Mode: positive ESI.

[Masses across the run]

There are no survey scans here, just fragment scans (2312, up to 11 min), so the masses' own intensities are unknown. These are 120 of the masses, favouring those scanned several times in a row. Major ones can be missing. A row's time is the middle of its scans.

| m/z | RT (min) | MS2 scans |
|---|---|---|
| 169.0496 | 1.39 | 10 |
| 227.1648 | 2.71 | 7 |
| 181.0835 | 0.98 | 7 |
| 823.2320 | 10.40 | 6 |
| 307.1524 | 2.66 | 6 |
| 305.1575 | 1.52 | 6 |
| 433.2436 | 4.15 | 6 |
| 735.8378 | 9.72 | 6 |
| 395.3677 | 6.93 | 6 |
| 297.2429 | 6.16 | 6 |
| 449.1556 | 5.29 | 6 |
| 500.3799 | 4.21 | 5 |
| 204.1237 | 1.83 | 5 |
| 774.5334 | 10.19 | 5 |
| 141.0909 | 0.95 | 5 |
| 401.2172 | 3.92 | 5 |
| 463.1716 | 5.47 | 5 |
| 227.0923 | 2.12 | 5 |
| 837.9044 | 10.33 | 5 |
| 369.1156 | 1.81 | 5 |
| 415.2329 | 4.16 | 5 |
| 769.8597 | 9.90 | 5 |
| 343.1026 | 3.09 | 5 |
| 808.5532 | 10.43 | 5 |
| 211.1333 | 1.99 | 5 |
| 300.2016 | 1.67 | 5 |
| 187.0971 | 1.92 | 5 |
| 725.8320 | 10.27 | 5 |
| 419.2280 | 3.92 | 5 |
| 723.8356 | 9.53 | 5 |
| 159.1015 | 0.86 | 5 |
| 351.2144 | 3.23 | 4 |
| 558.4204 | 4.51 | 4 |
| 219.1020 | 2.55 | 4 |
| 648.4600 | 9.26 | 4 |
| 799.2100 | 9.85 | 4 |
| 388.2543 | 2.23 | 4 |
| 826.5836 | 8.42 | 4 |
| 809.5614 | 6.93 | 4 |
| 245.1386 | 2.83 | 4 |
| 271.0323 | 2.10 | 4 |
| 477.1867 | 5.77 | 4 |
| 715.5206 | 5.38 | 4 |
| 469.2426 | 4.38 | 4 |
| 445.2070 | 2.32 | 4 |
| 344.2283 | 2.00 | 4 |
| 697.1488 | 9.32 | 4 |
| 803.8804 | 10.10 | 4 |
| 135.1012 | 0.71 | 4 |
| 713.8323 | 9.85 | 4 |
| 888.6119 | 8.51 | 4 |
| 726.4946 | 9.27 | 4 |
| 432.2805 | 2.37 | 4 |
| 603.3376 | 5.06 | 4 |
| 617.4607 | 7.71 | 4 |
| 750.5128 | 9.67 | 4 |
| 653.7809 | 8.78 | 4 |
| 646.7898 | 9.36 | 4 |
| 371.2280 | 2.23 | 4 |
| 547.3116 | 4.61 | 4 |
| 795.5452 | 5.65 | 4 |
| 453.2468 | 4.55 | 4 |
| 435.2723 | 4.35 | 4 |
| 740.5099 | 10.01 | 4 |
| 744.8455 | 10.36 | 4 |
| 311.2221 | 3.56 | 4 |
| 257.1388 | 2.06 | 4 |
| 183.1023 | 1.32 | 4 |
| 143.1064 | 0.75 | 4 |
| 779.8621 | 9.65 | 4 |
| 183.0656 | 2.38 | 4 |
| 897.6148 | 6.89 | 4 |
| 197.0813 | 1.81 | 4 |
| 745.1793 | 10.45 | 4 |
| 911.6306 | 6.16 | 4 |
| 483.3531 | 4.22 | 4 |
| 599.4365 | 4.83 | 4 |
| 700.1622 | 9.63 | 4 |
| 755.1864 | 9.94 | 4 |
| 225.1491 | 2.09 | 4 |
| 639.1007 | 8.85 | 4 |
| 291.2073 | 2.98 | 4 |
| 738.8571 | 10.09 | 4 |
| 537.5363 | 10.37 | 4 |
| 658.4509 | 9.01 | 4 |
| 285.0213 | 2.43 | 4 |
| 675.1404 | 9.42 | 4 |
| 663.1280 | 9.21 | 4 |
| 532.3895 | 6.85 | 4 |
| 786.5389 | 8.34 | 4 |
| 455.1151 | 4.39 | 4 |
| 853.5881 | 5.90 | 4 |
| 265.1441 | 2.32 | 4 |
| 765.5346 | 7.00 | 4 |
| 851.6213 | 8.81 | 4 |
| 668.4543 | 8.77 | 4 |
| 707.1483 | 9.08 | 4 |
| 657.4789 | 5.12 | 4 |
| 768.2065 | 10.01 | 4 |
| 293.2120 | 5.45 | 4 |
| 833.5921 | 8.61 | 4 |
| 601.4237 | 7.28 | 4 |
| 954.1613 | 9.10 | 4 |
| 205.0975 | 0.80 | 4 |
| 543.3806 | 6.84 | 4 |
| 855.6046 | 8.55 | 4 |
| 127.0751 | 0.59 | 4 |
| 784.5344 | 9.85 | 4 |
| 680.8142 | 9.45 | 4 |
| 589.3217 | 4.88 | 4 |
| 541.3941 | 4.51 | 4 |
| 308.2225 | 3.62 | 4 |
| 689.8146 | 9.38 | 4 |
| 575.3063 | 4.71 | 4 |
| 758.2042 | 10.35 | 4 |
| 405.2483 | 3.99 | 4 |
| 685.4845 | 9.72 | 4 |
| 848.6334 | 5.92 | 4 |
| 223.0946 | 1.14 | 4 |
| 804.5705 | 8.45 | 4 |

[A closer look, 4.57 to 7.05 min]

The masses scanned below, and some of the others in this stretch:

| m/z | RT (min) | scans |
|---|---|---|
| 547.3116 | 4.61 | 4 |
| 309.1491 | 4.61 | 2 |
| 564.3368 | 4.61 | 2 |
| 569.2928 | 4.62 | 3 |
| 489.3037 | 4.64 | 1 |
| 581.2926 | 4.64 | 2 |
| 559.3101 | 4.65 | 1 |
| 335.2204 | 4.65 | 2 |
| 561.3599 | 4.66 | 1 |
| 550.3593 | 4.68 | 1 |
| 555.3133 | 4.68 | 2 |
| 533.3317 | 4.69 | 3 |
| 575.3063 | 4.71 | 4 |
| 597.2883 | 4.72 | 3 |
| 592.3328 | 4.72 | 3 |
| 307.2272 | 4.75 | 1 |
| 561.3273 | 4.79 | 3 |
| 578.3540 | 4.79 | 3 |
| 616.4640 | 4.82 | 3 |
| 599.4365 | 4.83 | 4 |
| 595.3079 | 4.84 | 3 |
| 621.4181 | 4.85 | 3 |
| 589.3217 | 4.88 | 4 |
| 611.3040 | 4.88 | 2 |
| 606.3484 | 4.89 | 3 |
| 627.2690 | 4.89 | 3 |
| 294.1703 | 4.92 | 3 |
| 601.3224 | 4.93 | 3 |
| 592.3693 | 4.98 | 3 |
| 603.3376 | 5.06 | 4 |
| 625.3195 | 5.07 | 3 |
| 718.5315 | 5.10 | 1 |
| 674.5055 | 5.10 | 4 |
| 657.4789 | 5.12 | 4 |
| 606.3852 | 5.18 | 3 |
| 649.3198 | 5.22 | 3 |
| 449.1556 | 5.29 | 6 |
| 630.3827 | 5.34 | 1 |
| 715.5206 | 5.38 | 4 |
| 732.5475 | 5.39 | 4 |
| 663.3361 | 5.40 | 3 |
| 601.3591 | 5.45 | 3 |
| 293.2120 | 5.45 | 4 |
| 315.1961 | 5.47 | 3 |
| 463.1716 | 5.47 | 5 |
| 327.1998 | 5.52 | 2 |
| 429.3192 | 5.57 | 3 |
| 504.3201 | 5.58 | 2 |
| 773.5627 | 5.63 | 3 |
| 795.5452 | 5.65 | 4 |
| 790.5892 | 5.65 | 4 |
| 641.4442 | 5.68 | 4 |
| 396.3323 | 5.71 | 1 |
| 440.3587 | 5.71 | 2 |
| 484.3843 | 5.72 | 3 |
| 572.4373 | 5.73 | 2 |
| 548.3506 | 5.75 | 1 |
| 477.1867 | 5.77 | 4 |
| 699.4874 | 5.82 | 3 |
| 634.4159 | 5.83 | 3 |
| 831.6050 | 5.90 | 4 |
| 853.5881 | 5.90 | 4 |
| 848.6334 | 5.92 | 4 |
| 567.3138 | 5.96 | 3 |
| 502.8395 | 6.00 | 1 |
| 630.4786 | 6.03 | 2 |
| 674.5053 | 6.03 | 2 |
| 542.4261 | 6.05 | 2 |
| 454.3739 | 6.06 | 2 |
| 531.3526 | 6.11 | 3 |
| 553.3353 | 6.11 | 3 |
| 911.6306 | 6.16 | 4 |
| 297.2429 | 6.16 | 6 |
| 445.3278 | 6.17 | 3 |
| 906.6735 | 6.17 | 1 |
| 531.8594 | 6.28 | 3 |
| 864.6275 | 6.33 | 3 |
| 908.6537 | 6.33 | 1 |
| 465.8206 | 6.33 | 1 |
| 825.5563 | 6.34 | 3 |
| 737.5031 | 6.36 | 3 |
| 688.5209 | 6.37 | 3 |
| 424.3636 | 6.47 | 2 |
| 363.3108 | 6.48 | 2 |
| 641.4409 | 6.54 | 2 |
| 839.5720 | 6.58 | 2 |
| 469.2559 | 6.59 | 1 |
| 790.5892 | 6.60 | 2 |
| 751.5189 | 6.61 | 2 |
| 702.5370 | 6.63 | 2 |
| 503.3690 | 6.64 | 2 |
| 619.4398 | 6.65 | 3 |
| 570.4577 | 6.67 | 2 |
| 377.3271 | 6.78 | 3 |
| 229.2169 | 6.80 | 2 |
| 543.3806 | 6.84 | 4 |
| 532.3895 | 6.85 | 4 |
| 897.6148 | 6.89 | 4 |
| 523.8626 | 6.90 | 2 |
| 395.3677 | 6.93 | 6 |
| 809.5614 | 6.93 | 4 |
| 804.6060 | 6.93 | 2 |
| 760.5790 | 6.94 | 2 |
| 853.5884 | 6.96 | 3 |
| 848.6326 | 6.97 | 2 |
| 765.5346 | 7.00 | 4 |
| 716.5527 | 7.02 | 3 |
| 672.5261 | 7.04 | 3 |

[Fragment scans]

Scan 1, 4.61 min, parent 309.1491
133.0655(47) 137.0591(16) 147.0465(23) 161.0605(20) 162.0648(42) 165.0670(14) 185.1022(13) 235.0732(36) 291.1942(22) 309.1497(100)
The ion is C20H21O3+. A better scan would help confirm this.

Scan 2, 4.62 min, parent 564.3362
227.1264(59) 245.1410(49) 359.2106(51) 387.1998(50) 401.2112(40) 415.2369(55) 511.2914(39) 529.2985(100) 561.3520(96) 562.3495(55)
Precursor loses H2O + NH3 to 529.2985.

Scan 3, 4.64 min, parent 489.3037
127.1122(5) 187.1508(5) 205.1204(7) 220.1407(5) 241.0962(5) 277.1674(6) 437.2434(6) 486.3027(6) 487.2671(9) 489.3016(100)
Best ion formula, uncertain: C23H46NaO9+. Another ion of the same compound would help confirm this.

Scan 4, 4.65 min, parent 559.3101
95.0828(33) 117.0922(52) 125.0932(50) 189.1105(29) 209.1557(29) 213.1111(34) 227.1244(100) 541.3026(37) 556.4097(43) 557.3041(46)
No confident match or formula.

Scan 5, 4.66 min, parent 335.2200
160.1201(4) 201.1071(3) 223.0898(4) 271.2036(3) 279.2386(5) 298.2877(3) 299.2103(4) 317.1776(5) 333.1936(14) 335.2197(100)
Best ion formula, uncertain: C18H32NaO4+. A better scan would help confirm this.

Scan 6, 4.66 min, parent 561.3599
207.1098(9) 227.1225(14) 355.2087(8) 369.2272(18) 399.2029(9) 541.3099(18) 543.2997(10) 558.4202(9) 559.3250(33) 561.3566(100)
Unassigned.

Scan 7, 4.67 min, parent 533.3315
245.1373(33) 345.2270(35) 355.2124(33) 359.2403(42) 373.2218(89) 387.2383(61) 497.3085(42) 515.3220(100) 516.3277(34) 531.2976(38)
Ion C27H49O10+, likely [M+H]+ of C27H48O10; structure open.
Assigned peaks: 245.1373: C12H21O5+; 345.2270: C18H33O6+; 355.2124: C19H31O6+; 373.2218: C19H33O7+; 387.2383: C20H35O7+; 497.3085: C27H45O8+ (loss of 2 H2O); 515.3220: C27H47O9+ (loss of H2O)

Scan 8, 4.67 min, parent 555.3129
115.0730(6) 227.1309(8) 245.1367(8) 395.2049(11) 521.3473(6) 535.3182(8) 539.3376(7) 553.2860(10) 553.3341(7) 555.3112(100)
Comes out with scan 7, and the two masses fit one molecule, C27H48O10, as [M+H]+ there and [M+Na]+ here. So this ion is probably C27H48NaO10+.

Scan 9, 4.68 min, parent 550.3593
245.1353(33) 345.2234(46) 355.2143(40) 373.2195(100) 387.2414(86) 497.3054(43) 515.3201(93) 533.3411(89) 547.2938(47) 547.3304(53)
Comes out with scan 7, and the two masses fit one molecule, C27H48O10, as [M+H]+ there and [M+NH4]+ here. That would make the ion C27H52NO10+.

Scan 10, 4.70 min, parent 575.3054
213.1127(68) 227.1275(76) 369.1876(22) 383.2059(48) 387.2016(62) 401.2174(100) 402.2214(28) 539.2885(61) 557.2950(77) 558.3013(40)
Best ion formula, uncertain: C28H47O12+.
Assigned peaks: 213.1127: C11H17O4+; 227.1275: C12H19O4+; 383.2059: C20H31O7+; 387.2016: C19H31O8+; 401.2174: C20H33O8+; 557.2950: C28H45O11+ (loss of H2O); 558.3013: C28H46O11+•

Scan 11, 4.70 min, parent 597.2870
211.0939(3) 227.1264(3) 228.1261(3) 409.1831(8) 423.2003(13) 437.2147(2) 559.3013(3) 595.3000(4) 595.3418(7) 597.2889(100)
Best ion formula, uncertain: C28H46NaO12+. A better scan would help confirm this.
Assigned peaks: 211.0939: C9H16NaO4+; 227.1264: C12H19O4+; 423.2003: C22H31O8+; 597.2889: precursor
Chance of each structure for C28H46O12 [M+Na]+: 0.10 COCC1OC(OCCc2ccc(OC)c(OC)c2)C(OC)C(OC2OC(C)C(OC)C(OC)C2OC)C1OC; 0.90 something else

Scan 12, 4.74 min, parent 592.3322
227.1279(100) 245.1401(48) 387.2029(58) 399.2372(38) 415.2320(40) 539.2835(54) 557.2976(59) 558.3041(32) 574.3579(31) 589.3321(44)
Best ion formula, uncertain: C28H50NO12+.

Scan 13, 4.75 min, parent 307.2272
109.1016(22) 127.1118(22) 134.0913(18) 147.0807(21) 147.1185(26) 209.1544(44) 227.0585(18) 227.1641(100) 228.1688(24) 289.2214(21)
The ion is C19H31O3+.

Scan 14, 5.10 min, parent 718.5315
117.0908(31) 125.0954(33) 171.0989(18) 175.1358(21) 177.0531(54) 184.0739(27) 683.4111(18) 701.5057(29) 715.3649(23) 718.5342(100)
Precursor loses NH3 to 701.5057. Fragments with one fitting formula: 117.0908 C6H13O2+.

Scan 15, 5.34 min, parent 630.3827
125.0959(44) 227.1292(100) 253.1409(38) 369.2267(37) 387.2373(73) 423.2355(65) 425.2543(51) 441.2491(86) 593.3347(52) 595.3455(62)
Precursor loses H2O + NH3 to 595.3455. Fragments with one fitting formula: 125.0959 C8H13O+.

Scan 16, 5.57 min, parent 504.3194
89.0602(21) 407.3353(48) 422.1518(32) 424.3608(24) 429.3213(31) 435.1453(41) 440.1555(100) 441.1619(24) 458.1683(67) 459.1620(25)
Best ion formula, uncertain: C22H50NO9S+. Another ion of the same compound would help confirm this. Some main peaks are unassigned, so the spectrum may be mixed.

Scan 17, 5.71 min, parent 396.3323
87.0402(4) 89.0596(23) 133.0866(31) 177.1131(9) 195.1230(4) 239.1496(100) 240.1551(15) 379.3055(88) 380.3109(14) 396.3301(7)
Best ion formula, uncertain: C20H46NO6+. Another ion of the same compound would help confirm this.
Assigned peaks: 89.0596: C4H9O2+; 133.0866: C6H13O3+; 239.1496: C10H23O6+; 379.3055: C20H43O6+ (loss of NH3); 396.3301: precursor

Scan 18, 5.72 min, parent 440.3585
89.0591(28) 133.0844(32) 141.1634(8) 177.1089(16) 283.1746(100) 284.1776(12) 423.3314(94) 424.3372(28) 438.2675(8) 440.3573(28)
Ion C22H50NO7+, likely [M+NH4]+ of C22H46O7; structure open. A better scan would help confirm this.
Assigned peaks: 89.0591: C4H9O2+; 141.1634: C10H21+; 283.1746: C12H27O7+; 423.3314: C22H47O7+ (loss of NH3); 440.3573: precursor
Chance of each structure for C22H46O7 [M+NH4]+: 0.37 CCCCCCCCCCOCCOCCOCCOCCOCCOCCO; 0.04 CCCCCCCCC(C)OCCOCCOCCOCCOCCOCCO (in silico); 0.04 CCCCCC(CCC)COCCOCCOCCOCCOCCOCCO; 0.55 something else

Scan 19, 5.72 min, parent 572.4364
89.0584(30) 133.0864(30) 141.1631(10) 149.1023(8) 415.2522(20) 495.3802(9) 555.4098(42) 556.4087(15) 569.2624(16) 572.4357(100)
Best ion formula, uncertain: C28H62NO10+.

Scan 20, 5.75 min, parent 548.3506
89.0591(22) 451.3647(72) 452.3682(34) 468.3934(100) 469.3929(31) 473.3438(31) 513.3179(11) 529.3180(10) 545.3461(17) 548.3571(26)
Precursor loses SO3 to 468.3934. Fragments with one fitting formula: 89.0591 C4H9O2+.

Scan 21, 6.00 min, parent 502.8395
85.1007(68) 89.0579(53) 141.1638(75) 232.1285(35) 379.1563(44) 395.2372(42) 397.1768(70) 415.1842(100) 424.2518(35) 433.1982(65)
Fragments with one fitting formula: 141.1638 C10H21+, 85.1007 C6H13+.

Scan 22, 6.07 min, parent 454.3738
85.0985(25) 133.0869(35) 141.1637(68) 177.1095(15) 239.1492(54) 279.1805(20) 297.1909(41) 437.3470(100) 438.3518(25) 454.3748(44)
Best ion formula, uncertain: C23H52NO7+. Another ion of the same compound would help confirm this.
Assigned peaks: 141.1637: C10H21+; 239.1492: C10H23O6+; 297.1909: C13H29O7+; 437.3470: C23H49O7+ (loss of NH3); 454.3748: precursor

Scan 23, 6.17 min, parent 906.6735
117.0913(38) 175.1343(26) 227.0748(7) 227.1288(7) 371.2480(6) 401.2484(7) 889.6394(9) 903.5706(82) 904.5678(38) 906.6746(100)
Best ion formula, uncertain: C45H96NO16+. Another ion of the same compound would help confirm this.

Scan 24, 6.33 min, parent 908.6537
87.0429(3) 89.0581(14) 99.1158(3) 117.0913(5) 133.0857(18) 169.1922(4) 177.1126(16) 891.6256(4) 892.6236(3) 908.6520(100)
Precursor loses NH3 to 891.6256. Fragments with one fitting formula: 133.0857 C6H13O3+, 117.0913 C6H13O2+.

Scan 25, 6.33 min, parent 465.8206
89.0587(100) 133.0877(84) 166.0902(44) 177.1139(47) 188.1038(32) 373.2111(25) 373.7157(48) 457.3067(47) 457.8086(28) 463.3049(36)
No confident match or formula.

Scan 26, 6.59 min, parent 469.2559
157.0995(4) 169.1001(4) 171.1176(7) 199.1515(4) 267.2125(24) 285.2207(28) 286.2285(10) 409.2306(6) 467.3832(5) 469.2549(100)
Not annotated.

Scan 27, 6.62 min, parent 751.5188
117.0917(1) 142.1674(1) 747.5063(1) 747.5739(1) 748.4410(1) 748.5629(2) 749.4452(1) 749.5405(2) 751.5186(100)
The ion is C37H76NaO13+. Another ion of the same compound would help confirm this.

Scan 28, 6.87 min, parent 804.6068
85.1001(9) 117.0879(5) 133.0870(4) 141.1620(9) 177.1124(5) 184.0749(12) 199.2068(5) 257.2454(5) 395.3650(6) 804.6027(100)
Not annotated.

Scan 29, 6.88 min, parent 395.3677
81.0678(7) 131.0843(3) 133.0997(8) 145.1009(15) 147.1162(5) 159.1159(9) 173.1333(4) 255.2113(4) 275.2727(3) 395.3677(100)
Best ion formula, uncertain: C29H47+.
Assigned peaks: 145.1009: C11H13+; 147.1162: C11H15+; 159.1159: C12H15+; 255.2113: C19H27+; 275.2727: C20H35+; 395.3677: precursor
Chance of each structure: 0.19 Ikshusterol, CCC(CCC(C)C1CCC2C3C(O)C=C4CC(O)CCC4(C)C3CCC12C)C(C)C as [M+H-2H2O]+; 0.04 Stigmast-4-ene-3,6-diol, CCC(CCC(C)C1CCC2C3CC(O)C4=CC(O)CCC4(C)C3CCC12C)C(C)C as [M+H-2H2O]+; 0.04 CCC(CCC(C)C1CCC2C3C=CC4=CC=CCC4(C)C3CCC12C)C(C)C as [M+H]+; 0.73 something else

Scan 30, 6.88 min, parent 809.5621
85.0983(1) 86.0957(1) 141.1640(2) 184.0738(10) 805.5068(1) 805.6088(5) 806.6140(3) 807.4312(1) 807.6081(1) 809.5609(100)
Fragments with one fitting formula: 141.1640 C10H21+, 86.0957 C5H12N+.

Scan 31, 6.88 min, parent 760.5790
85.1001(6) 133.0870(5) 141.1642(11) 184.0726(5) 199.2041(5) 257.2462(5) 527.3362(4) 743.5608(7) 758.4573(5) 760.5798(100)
Fragments with one fitting formula: 141.1642 C10H21+.

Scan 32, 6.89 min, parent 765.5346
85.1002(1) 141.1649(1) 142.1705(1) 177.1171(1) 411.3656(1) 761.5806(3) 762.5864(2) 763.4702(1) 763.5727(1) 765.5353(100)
Best ion formula, uncertain: C38H78NaO13+. Another ion of the same compound would help confirm this.

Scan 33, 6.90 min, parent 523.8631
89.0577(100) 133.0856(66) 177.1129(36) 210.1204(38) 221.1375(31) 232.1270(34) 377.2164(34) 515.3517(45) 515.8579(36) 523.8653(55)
Fragments with one fitting formula: 133.0856 C6H13O3+.

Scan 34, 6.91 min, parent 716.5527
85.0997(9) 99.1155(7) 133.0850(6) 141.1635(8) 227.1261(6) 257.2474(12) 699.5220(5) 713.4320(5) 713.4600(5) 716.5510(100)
The ion is C36H78NO12+. A better scan would help confirm this.

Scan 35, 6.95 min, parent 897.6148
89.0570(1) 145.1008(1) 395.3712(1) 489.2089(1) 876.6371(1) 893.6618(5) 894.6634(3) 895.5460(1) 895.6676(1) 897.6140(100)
Best ion formula, uncertain: C44H90NaO16+. Another ion of the same compound would help confirm this.

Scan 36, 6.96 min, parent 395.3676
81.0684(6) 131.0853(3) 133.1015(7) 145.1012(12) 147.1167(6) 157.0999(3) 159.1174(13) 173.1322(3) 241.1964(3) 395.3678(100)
Best ion formula, uncertain: C29H47+. A better scan would help confirm this.
Assigned peaks: 131.0853: C10H11+; 133.1015: C10H13+; 145.1012: C11H13+; 147.1167: C11H15+; 157.0999: C12H13+; 159.1174: C12H15+; 173.1322: C13H17+; 395.3678: precursor
Chance of each structure: 0.22 Ikshusterol, CCC(CCC(C)C1CCC2C3C(O)C=C4CC(O)CCC4(C)C3CCC12C)C(C)C as [M+H-2H2O]+; 0.06 CCC(C=CC(C)C1CCC2C3C=CC45CC4CCC5(C)C3CCC12C)C(C)C as [M+H]+; 0.04 CCC(CCC(C)C1CCC2C3C=CC4=CC=CCC4(C)C3CCC12C)C(C)C as [M+H]+; 0.68 something else

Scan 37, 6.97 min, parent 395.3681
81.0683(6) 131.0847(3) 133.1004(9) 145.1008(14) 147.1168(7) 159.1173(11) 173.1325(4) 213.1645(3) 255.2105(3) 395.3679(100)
Best ion formula, uncertain: C29H47+.
Assigned peaks: 131.0847: C10H11+; 133.1004: C10H13+; 145.1008: C11H13+; 147.1168: C11H15+; 159.1173: C12H15+; 173.1325: C13H17+; 255.2105: C19H27+; 395.3679: precursor
Chance of each structure: 0.19 Ikshusterol, CCC(CCC(C)C1CCC2C3C(O)C=C4CC(O)CCC4(C)C3CCC12C)C(C)C as [M+H-2H2O]+; 0.04 Stigmast-4-ene-3,6-diol, CCC(CCC(C)C1CCC2C3CC(O)C4=CC(O)CCC4(C)C3CCC12C)C(C)C as [M+H-2H2O]+; 0.04 CCC(CCC(C)C1CCC2C3C=CC4=CC=CCC4(C)C3CCC12C)C(C)C as [M+H]+; 0.73 something else

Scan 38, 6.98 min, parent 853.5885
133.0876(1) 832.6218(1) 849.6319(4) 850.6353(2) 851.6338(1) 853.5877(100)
Best ion formula, uncertain: C42H86NaO15+. Another ion of the same compound would help confirm this.

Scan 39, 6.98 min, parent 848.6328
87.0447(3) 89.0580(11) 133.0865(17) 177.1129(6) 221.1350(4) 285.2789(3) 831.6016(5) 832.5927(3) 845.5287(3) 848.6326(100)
Best ion formula, uncertain: C42H90NO15+. A better scan would help confirm this.

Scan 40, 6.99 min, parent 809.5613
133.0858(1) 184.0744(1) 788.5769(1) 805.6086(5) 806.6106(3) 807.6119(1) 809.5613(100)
Best ion formula, uncertain: C40H82NaO14+. Another ion of the same compound would help confirm this.

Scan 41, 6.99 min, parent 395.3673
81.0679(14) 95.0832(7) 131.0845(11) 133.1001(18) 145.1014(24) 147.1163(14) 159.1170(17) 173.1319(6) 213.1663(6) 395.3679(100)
The ion is C29H47+. A better scan would help confirm this.
Assigned peaks: 131.0845: C10H11+; 133.1001: C10H13+; 145.1014: C11H13+; 147.1163: C11H15+; 159.1170: C12H15+; 173.1319: C13H17+; 395.3679: precursor

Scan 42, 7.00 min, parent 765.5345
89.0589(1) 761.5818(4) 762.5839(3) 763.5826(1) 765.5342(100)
Best ion formula, uncertain: C38H78NaO13+. Another ion of the same compound would help confirm this.

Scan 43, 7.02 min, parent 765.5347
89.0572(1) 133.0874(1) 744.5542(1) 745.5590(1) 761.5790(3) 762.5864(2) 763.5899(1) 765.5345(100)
Best ion formula, uncertain: C38H78NaO13+. Another ion of the same compound would help confirm this.

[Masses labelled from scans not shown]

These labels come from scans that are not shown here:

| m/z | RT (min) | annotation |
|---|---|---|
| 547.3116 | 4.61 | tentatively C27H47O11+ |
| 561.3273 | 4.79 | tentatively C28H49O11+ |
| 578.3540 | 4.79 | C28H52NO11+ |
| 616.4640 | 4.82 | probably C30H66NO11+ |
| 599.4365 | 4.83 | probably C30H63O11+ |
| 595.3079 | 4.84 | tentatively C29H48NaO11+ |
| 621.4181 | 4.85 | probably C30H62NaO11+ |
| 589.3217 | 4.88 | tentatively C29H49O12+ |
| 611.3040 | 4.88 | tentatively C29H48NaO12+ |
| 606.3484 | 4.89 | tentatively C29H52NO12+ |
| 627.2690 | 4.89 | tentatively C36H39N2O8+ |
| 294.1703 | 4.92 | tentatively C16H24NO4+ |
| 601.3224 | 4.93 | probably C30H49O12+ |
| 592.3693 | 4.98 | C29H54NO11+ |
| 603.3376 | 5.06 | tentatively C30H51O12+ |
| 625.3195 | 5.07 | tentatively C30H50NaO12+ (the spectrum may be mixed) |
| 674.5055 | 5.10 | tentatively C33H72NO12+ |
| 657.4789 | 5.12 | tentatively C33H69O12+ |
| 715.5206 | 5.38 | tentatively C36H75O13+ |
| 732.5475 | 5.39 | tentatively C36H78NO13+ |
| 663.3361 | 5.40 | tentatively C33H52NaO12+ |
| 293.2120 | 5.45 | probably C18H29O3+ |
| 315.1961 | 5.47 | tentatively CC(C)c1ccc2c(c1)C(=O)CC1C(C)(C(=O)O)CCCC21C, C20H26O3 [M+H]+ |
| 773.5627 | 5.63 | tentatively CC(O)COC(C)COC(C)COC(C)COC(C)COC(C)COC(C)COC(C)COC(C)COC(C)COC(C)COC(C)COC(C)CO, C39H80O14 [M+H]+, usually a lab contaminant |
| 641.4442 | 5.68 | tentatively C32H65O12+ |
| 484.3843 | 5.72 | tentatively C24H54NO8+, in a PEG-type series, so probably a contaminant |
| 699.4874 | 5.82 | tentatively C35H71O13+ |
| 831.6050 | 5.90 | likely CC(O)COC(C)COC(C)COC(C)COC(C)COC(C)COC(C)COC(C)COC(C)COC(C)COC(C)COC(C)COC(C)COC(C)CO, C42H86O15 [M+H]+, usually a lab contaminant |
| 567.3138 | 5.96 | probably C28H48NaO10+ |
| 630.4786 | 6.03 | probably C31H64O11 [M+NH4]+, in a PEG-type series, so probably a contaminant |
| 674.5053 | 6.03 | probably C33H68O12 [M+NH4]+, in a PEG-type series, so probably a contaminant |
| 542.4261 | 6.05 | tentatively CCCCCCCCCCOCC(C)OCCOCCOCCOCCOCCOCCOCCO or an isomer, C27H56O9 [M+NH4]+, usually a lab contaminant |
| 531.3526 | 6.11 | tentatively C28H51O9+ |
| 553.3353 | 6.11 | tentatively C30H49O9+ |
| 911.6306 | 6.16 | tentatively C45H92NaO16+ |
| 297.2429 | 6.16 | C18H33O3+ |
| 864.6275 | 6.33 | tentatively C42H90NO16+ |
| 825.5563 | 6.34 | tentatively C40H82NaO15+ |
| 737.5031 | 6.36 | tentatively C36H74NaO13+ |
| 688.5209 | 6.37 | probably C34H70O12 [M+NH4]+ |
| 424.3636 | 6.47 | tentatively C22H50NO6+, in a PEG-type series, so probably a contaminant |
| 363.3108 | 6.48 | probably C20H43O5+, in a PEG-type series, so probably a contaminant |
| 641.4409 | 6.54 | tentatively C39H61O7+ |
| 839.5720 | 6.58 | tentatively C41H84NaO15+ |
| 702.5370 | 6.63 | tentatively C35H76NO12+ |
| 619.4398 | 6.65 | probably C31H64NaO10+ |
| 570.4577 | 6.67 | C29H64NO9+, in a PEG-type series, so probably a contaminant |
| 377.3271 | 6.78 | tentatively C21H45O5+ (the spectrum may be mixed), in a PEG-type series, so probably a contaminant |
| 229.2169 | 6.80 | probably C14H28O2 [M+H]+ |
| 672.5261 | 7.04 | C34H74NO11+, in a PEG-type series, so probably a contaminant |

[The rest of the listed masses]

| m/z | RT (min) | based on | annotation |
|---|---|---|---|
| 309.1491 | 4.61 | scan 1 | probably C20H21O3+ |
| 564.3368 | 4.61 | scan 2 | unlabelled |
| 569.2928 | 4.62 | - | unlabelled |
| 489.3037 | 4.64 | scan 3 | tentatively C23H46NaO9+ |
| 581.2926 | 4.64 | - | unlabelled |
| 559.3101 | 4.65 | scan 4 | unlabelled |
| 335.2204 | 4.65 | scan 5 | tentatively C18H32NaO4+ |
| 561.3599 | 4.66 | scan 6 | unlabelled |
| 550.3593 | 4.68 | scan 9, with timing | probably [M+NH4]+ of the molecule that gives 533.3317 (C27H48O10) |
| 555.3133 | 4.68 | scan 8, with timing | probably [M+Na]+ of the molecule that gives 533.3317 (C27H48O10) |
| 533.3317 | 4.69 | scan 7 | probably C27H48O10 [M+H]+ |
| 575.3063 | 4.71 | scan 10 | tentatively C28H47O12+ |
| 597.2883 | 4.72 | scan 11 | tentatively C28H46NaO12+ |
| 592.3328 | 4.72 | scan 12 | tentatively C28H50NO12+ |
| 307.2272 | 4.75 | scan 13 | probably C19H31O3+ |
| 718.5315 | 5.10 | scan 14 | unlabelled |
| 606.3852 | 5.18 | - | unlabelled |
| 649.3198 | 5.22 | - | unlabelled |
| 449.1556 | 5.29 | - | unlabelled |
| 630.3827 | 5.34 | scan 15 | unlabelled |
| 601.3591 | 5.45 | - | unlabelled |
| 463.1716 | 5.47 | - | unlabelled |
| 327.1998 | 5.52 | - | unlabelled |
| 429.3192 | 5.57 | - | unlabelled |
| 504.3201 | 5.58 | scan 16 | tentatively C22H50NO9S+ (the spectrum may be mixed) |
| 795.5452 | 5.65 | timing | probably [M+Na]+ of the molecule that gives 773.5627 (C39H80O14), usually a lab contaminant |
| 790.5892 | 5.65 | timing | probably [M+NH4]+ of the molecule that gives 773.5627 (C39H80O14), usually a lab contaminant |
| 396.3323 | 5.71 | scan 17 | tentatively C20H46NO6+, in a PEG-type series, so probably a contaminant |
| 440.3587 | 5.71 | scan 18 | probably C22H46O7 [M+NH4]+, in a PEG-type series, so probably a contaminant |
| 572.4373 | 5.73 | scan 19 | tentatively C28H62NO10+, in a PEG-type series, so probably a contaminant |
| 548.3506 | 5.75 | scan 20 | unlabelled |
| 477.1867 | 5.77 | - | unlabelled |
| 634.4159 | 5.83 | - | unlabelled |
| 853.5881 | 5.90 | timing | probably [M+Na]+ of the molecule that gives 831.6050 (C42H86O15), usually a lab contaminant |
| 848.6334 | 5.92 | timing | probably [M+NH4]+ of the molecule that gives 831.6050 (C42H86O15), usually a lab contaminant |
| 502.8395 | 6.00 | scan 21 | unlabelled |
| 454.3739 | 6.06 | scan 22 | tentatively C23H52NO7+, in a PEG-type series, so probably a contaminant |
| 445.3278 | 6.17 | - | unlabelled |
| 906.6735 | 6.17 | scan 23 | tentatively C45H96NO16+ |
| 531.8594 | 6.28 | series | likely an ethoxylated polymer, in a series with steps of C2H4O |
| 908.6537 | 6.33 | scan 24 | unlabelled |
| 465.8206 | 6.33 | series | likely an ethoxylated polymer, in a series with steps of C2H4O |
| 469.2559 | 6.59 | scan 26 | unlabelled |
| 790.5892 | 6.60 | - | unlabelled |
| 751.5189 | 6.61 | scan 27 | probably C37H76NaO13+ |
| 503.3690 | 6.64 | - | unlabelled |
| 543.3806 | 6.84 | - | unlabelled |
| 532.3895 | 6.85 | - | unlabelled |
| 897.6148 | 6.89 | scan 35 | tentatively C44H90NaO16+ |
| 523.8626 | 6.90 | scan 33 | unlabelled |
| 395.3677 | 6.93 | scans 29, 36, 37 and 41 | tentatively C29H47+ |
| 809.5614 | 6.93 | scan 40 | tentatively C40H82NaO14+ |
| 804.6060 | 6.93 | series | likely an ethoxylated polymer, in a series with steps of C2H4O |
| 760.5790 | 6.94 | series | likely an ethoxylated polymer, in a series with steps of C2H4O |
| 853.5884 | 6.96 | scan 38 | tentatively C42H86NaO15+ |
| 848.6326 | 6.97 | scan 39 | tentatively C42H90NO15+, in a PEG-type series, so probably a contaminant |
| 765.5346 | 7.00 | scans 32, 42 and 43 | tentatively C38H78NaO13+ |
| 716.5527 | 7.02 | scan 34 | probably C36H78NO12+, in a PEG-type series, so probably a contaminant |

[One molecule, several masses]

- At 4.69 min, 3 masses probably come from one molecule, C27H48O10: 533.3317 [M+H]+, 555.3133 [M+Na]+ and 550.3593 [M+NH4]+.
- At 5.63 min, 3 masses probably come from one molecule, tentatively CC(O)COC(C)COC(C)COC(C)COC(C)COC(C)COC(C)COC(C)COC(C)COC(C)COC(C)COC(C)COC(C)CO (C39H80O14), usually a lab contaminant: 773.5627 [M+H]+, 795.5452 [M+Na]+ and 790.5892 [M+NH4]+.
- At 5.90 min, 3 masses probably come from one molecule, likely CC(O)COC(C)COC(C)COC(C)COC(C)COC(C)COC(C)COC(C)COC(C)COC(C)COC(C)COC(C)COC(C)COC(C)CO (C42H86O15), usually a lab contaminant: 831.6050 [M+H]+, 853.5881 [M+Na]+ and 848.6334 [M+NH4]+.